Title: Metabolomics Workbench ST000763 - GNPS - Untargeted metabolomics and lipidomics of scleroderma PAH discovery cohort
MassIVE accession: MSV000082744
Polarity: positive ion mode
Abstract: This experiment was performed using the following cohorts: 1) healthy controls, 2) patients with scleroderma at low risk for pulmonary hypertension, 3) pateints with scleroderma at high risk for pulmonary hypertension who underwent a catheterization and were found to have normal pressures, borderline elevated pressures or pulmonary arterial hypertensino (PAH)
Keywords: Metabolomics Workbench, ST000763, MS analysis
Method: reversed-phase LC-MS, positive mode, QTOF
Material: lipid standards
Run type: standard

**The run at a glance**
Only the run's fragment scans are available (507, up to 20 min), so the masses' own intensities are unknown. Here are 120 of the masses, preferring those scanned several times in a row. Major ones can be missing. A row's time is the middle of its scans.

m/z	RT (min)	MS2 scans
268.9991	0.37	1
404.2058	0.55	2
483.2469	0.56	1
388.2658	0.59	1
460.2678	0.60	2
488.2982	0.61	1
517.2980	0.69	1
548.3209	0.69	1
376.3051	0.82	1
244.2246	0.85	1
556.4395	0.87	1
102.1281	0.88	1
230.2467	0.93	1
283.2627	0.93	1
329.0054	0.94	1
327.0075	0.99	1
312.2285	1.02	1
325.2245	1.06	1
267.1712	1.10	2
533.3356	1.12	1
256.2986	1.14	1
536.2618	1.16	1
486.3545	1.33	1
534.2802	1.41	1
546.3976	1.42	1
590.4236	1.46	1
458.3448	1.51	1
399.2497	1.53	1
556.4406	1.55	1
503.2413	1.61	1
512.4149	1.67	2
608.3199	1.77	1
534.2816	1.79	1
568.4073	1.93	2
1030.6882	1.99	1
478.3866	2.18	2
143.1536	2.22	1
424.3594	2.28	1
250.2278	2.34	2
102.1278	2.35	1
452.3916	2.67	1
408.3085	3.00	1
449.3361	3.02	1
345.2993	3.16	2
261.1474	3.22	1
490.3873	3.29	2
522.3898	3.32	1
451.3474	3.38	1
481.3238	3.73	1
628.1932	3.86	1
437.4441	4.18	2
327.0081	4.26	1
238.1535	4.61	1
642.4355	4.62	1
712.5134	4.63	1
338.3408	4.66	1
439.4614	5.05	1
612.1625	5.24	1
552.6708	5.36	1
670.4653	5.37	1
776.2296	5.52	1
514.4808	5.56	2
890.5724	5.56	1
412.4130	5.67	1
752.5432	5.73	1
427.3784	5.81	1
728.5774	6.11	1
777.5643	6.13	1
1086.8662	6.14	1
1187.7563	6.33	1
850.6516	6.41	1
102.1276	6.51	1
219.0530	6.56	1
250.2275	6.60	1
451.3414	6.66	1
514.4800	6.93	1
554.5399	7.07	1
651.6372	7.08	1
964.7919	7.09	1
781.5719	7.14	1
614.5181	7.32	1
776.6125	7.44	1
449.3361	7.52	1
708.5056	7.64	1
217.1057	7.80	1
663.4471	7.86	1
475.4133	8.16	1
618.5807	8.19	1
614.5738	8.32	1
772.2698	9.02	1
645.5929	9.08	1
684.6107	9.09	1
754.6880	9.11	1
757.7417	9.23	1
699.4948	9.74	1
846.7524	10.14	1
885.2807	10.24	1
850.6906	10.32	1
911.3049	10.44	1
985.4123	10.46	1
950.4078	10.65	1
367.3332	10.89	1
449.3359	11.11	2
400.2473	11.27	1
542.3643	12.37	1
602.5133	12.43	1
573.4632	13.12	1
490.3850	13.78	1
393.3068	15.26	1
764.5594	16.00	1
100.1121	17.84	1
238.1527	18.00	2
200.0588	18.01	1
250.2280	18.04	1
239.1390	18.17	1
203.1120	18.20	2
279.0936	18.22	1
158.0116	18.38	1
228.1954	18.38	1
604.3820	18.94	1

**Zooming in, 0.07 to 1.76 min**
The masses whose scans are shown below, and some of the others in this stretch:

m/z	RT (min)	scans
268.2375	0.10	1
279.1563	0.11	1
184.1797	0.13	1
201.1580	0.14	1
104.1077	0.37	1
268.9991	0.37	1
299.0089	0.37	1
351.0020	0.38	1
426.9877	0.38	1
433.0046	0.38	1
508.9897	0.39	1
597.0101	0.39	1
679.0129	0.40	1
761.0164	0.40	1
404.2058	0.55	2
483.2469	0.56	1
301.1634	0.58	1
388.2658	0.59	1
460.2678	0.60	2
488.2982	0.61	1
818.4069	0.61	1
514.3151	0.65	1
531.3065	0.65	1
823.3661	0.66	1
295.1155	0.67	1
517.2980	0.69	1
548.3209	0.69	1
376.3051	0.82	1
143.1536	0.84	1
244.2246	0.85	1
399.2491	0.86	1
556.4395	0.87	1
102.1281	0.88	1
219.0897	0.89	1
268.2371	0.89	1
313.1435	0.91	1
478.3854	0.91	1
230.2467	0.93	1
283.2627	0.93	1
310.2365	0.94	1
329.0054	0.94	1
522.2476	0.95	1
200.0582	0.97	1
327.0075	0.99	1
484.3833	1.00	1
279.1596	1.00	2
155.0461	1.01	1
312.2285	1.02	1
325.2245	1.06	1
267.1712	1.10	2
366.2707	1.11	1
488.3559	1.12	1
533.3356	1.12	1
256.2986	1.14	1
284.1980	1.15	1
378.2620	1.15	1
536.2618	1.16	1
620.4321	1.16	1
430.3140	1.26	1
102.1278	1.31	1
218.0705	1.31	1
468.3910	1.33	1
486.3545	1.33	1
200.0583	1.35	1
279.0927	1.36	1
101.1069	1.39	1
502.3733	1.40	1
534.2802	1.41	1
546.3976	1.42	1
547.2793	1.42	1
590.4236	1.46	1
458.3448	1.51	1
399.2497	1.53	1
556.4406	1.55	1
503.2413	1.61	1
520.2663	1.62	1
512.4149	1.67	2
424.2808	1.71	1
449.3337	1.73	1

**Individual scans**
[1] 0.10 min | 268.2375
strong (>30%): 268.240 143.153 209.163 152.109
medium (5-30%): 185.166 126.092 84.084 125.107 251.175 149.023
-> Mass differences fit C3H9N to 209.163. Small ions: 143.153 C8H19N2+, 126.092 C7H12NO+.

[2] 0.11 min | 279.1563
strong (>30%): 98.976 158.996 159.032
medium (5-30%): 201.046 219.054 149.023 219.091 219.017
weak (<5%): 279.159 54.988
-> Reads as calcium adduct ion (CaC10H27N2O4+). A better scan would help confirm this. Confidence 0.71.

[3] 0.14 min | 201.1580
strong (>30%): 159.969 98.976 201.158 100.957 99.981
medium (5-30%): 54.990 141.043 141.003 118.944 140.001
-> No confident match or formula.

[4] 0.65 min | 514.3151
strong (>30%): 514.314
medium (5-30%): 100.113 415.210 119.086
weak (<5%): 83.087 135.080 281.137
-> Ranked ion formulas (unconfirmed): C30H44NO6+, score 0.53. Under C30H44NO6+: assigned ions: 415.210 C24H31O6+, 281.137 C15H21O5+, 135.080 C9H11O+, 119.086 C9H11+, 100.113 C6H14N+, 83.087 C6H11+.

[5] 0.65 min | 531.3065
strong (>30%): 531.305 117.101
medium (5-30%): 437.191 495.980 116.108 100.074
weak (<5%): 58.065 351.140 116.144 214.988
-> Small ions: 116.144 C7H18N+, 58.065 C3H8N+.

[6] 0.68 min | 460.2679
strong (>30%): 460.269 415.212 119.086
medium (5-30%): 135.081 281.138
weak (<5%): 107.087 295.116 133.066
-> Best ion formula, uncertain: C26H38NO6+. Confidence 0.59.
Peaks:
460.269: precursor
415.212: C24H31O6+ (loss of C2H7N)
281.138: C15H21O5+
135.081: C9H11O+
119.086: C9H11+

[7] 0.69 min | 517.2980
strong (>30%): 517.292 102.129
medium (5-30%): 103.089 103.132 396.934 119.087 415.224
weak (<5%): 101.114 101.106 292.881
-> Small ions: 119.087 C9H11+, 102.129 C6H16N+, 101.106 C5H13N2+.

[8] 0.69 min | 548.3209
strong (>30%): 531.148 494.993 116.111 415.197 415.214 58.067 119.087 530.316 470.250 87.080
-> Unknown.

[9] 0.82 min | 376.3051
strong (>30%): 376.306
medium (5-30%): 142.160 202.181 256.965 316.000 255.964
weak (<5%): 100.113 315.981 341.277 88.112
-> Small ions: 142.160 C9H20N+, 100.113 C6H14N+, 88.112 C5H14N+.

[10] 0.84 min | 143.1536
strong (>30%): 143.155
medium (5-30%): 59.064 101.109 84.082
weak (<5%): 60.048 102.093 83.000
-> Best ion formula, uncertain: C8H19N2+. Another ion of the same compound would help confirm this.

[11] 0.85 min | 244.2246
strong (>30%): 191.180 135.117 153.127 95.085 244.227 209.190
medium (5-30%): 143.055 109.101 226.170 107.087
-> Ranked ion formulas (unconfirmed): C14H30NO2+, score 0.15.

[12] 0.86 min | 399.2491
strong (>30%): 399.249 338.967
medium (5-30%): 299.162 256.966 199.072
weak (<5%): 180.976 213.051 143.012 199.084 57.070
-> Best ion formula, uncertain: C18H40O7P+.

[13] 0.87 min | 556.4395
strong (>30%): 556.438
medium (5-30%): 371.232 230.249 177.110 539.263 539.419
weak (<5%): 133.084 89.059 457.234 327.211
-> Best ion formula, uncertain: C28H62NO9+. This spectrum alone may not be enough to confirm it.

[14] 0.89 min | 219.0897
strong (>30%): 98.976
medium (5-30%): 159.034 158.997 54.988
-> Likely metal adduct ion. Confidence 0.71.

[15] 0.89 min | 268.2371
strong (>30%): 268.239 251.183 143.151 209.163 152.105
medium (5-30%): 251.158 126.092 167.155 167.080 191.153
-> Mass differences fit C3H9N to 209.163. Small ions: 167.155 C10H19N2+.

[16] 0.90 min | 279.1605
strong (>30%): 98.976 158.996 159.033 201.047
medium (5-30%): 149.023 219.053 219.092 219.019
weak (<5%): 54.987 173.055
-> Reads as calcium adduct ion (CaC10H27N2O4+). Confidence 0.73.

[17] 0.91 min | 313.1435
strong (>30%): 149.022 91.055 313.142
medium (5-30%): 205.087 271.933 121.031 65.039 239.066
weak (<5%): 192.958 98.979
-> [M+H]+ of C19H20O4; probably Benzyl butyl phthalate, CCCCOC(=O)c1ccccc1C(=O)OCc1ccccc1 or a near isomer. Confidence 0.81. Likely class: Benzene and substituted derivatives.
Peaks:
313.142: precursor
205.087: C12H13O3+
149.022: C8H5O3+
91.055: C7H7+
65.039: C5H5+
Ranked candidates for C19H20O4 [M+H]+:
Benzyl butyl phthalate, CCCCOC(=O)c1ccccc1C(=O)OCc1ccccc1: 0.45
other: 0.55

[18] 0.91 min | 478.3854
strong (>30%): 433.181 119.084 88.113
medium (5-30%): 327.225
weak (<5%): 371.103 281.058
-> Ion formula C29H52NO4+; adduct and structure open. A better scan would help confirm this.

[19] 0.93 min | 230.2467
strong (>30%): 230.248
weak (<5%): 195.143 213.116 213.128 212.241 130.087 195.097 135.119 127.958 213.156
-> Best ion formula, uncertain: C14H32NO+. This spectrum alone may not be enough to confirm it.

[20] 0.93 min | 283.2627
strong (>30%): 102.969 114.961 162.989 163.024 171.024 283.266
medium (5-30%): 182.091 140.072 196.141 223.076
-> Best ion formula, uncertain: C18H35O2+. A better scan would help confirm this. Much of the strong signal is not assigned to this ion.

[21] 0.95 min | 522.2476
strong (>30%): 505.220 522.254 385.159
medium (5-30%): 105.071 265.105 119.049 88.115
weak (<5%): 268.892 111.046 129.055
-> Mass differences fit NH3 to 505.220. Ranked ion formulas (unconfirmed): C28H35F3NO5+, score 0.57. If right, neutral C28H31F3O5, [M+NH4]+. Under C28H35F3NO5+: assigned ions: 505.220 C28H32F3O5+, 385.159 C23H23F2O3+.

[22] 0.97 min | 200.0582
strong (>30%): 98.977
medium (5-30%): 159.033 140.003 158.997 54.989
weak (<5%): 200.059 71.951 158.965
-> Reads as calcium adduct ion (CaC7H14NO3+). Confidence 0.58.

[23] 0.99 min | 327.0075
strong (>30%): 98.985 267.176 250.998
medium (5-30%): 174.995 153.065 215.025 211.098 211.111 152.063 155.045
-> Ion formula C9H19Cl3O4P+; adduct and structure open.

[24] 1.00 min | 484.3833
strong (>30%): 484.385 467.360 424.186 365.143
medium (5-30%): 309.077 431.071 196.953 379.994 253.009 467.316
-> Best ion formula, uncertain: C24H54NO8+. A better scan would help confirm this.

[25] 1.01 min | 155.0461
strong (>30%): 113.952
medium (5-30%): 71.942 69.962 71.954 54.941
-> Likely inorganic or metal-containing ion. Confidence 0.80.

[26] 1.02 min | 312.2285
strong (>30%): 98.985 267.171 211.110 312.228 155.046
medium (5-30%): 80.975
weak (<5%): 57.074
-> C14H35NO4P+; most likely C14H31O4P as [M+NH4]+. No structure assigned. Confidence 0.71. Likely class: Organic phosphoric acids and derivatives.
Peaks:
312.228: precursor
267.171: C12H28O4P+ (loss of C2H7N)
211.110: C8H20O4P+
155.046: C4H12O4P+
98.985: H4O4P+
80.975: H2O3P+
Ranked candidates for C14H31O4P [M+NH4]+:
dibutyl hexyl phosphate, CCCCCCOP(=O)(OCCCC)OCCCC: 0.11
butyl ethyl octyl phosphate, CCCCCCCCOP(=O)(OCC)OCCCC: 0.04
other: 0.85

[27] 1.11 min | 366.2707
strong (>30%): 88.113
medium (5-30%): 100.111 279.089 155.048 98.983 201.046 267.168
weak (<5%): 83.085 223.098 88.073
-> Small ions: 100.111 C6H14N+, 88.113 C5H14N+.

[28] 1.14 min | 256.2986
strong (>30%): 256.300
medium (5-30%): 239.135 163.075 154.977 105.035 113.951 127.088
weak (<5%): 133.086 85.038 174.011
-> Ion formula C17H38N+; adduct and structure open. A better scan would help confirm this.

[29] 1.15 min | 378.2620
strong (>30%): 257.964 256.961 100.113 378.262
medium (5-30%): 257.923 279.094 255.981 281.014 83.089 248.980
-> Best ion formula, uncertain: C22H36NO4+. A better scan would help confirm this. Much of the strong signal is not assigned to this ion.

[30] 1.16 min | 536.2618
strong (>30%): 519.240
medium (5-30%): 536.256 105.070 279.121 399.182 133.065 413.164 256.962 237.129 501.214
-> Mass differences fit NH3 to 519.240. Small ions: 105.070 C8H9+.

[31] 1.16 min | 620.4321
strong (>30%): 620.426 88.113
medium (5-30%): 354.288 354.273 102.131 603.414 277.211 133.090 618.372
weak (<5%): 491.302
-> Best ion formula, uncertain: C32H62NO10+. A better scan would help confirm this. Confidence 0.84.
Peaks:
603.414: C32H59O10+ (loss of NH3)

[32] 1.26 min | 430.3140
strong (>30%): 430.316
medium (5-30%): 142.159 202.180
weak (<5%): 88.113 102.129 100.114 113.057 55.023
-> Small ions: 142.159 C9H20N+, 102.129 C6H16N+, 88.113 C5H14N+. Ranked ion formulas (unconfirmed): C23H44NO6+, score 0.48.

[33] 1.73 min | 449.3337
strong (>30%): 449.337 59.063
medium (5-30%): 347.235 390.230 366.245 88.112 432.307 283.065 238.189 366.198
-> Mass differences fit NH3 to 432.307. Small ions: 88.112 C5H14N+.

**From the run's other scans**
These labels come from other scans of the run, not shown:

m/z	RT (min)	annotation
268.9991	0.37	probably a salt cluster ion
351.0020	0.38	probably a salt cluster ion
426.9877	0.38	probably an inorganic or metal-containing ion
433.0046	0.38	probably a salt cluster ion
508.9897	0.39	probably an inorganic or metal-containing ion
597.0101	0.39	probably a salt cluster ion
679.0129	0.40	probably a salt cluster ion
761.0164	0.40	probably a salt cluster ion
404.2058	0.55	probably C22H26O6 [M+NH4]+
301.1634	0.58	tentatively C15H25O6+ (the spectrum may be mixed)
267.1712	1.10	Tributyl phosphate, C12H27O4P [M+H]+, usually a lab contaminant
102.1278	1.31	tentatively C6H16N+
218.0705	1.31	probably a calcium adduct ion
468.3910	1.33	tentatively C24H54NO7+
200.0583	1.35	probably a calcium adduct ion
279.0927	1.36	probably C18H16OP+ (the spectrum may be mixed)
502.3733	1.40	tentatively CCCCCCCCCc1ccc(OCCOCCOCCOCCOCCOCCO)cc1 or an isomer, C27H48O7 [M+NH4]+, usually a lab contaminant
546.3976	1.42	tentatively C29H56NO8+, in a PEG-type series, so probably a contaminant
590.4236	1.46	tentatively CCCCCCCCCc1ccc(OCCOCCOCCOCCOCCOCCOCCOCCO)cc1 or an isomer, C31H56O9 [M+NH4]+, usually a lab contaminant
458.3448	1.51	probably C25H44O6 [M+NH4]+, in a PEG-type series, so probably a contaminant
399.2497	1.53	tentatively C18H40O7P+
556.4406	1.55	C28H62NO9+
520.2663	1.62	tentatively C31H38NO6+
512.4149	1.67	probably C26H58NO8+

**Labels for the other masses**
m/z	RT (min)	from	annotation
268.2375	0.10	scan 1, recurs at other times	not assigned (perhaps background, or a peak's tail)
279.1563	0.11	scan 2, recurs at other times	probably a calcium adduct ion (perhaps background, or a peak's tail)
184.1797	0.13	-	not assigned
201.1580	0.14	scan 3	not assigned
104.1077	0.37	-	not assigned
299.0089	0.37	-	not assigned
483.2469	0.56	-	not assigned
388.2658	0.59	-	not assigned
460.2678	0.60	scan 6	tentatively C26H38NO6+
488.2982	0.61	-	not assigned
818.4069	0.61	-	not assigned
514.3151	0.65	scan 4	not assigned
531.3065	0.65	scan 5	not assigned
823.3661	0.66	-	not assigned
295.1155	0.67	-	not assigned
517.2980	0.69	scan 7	not assigned
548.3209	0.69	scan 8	not assigned
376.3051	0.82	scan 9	not assigned
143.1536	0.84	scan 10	tentatively C8H19N2+
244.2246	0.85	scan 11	not assigned
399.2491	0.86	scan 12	tentatively C18H40O7P+
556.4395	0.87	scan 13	tentatively C28H62NO9+
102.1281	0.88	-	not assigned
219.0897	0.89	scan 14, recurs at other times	probably a metal adduct ion (perhaps background, or a peak's tail)
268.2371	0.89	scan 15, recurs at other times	not assigned (perhaps background, or a peak's tail)
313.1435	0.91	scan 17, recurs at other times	likely Benzyl butyl phthalate or an isomer, C19H20O4 [M+H]+, usually a lab contaminant (perhaps background, or a peak's tail)
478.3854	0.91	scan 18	probably C29H52NO4+
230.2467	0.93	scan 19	tentatively C14H32NO+
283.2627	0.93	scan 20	tentatively C18H35O2+ (the spectrum may be mixed)
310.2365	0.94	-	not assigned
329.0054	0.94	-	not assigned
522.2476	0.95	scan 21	not assigned
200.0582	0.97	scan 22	probably a calcium adduct ion
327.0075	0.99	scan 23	probably C9H19Cl3O4P+
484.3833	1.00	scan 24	tentatively C24H54NO8+
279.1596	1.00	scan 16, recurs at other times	probably a calcium adduct ion (perhaps background, or a peak's tail)
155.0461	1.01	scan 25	probably an inorganic or metal-containing ion
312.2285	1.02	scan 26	probably C14H31O4P [M+NH4]+
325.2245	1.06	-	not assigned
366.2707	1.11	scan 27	not assigned
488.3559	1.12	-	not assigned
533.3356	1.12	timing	probably [2M+H]+ of the molecule that gives 267.1712 (Tributyl phosphate), usually a lab contaminant
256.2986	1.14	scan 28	probably C17H38N+
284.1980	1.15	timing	probably [M+NH4]+ of the molecule that gives 267.1712 (Tributyl phosphate), usually a lab contaminant
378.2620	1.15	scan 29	tentatively C22H36NO4+ (the spectrum may be mixed)
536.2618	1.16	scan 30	not assigned
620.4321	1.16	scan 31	tentatively C32H62NO10+
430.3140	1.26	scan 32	not assigned
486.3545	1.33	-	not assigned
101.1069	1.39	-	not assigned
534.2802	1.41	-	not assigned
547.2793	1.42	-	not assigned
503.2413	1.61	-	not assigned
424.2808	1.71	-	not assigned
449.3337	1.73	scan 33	not assigned

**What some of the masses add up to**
- At 1.10 min, 3 masses probably come from one molecule, Tributyl phosphate (C12H27O4P), usually a lab contaminant: 267.1712 [M+H]+, 284.1980 [M+NH4]+ and 533.3356 [2M+H]+.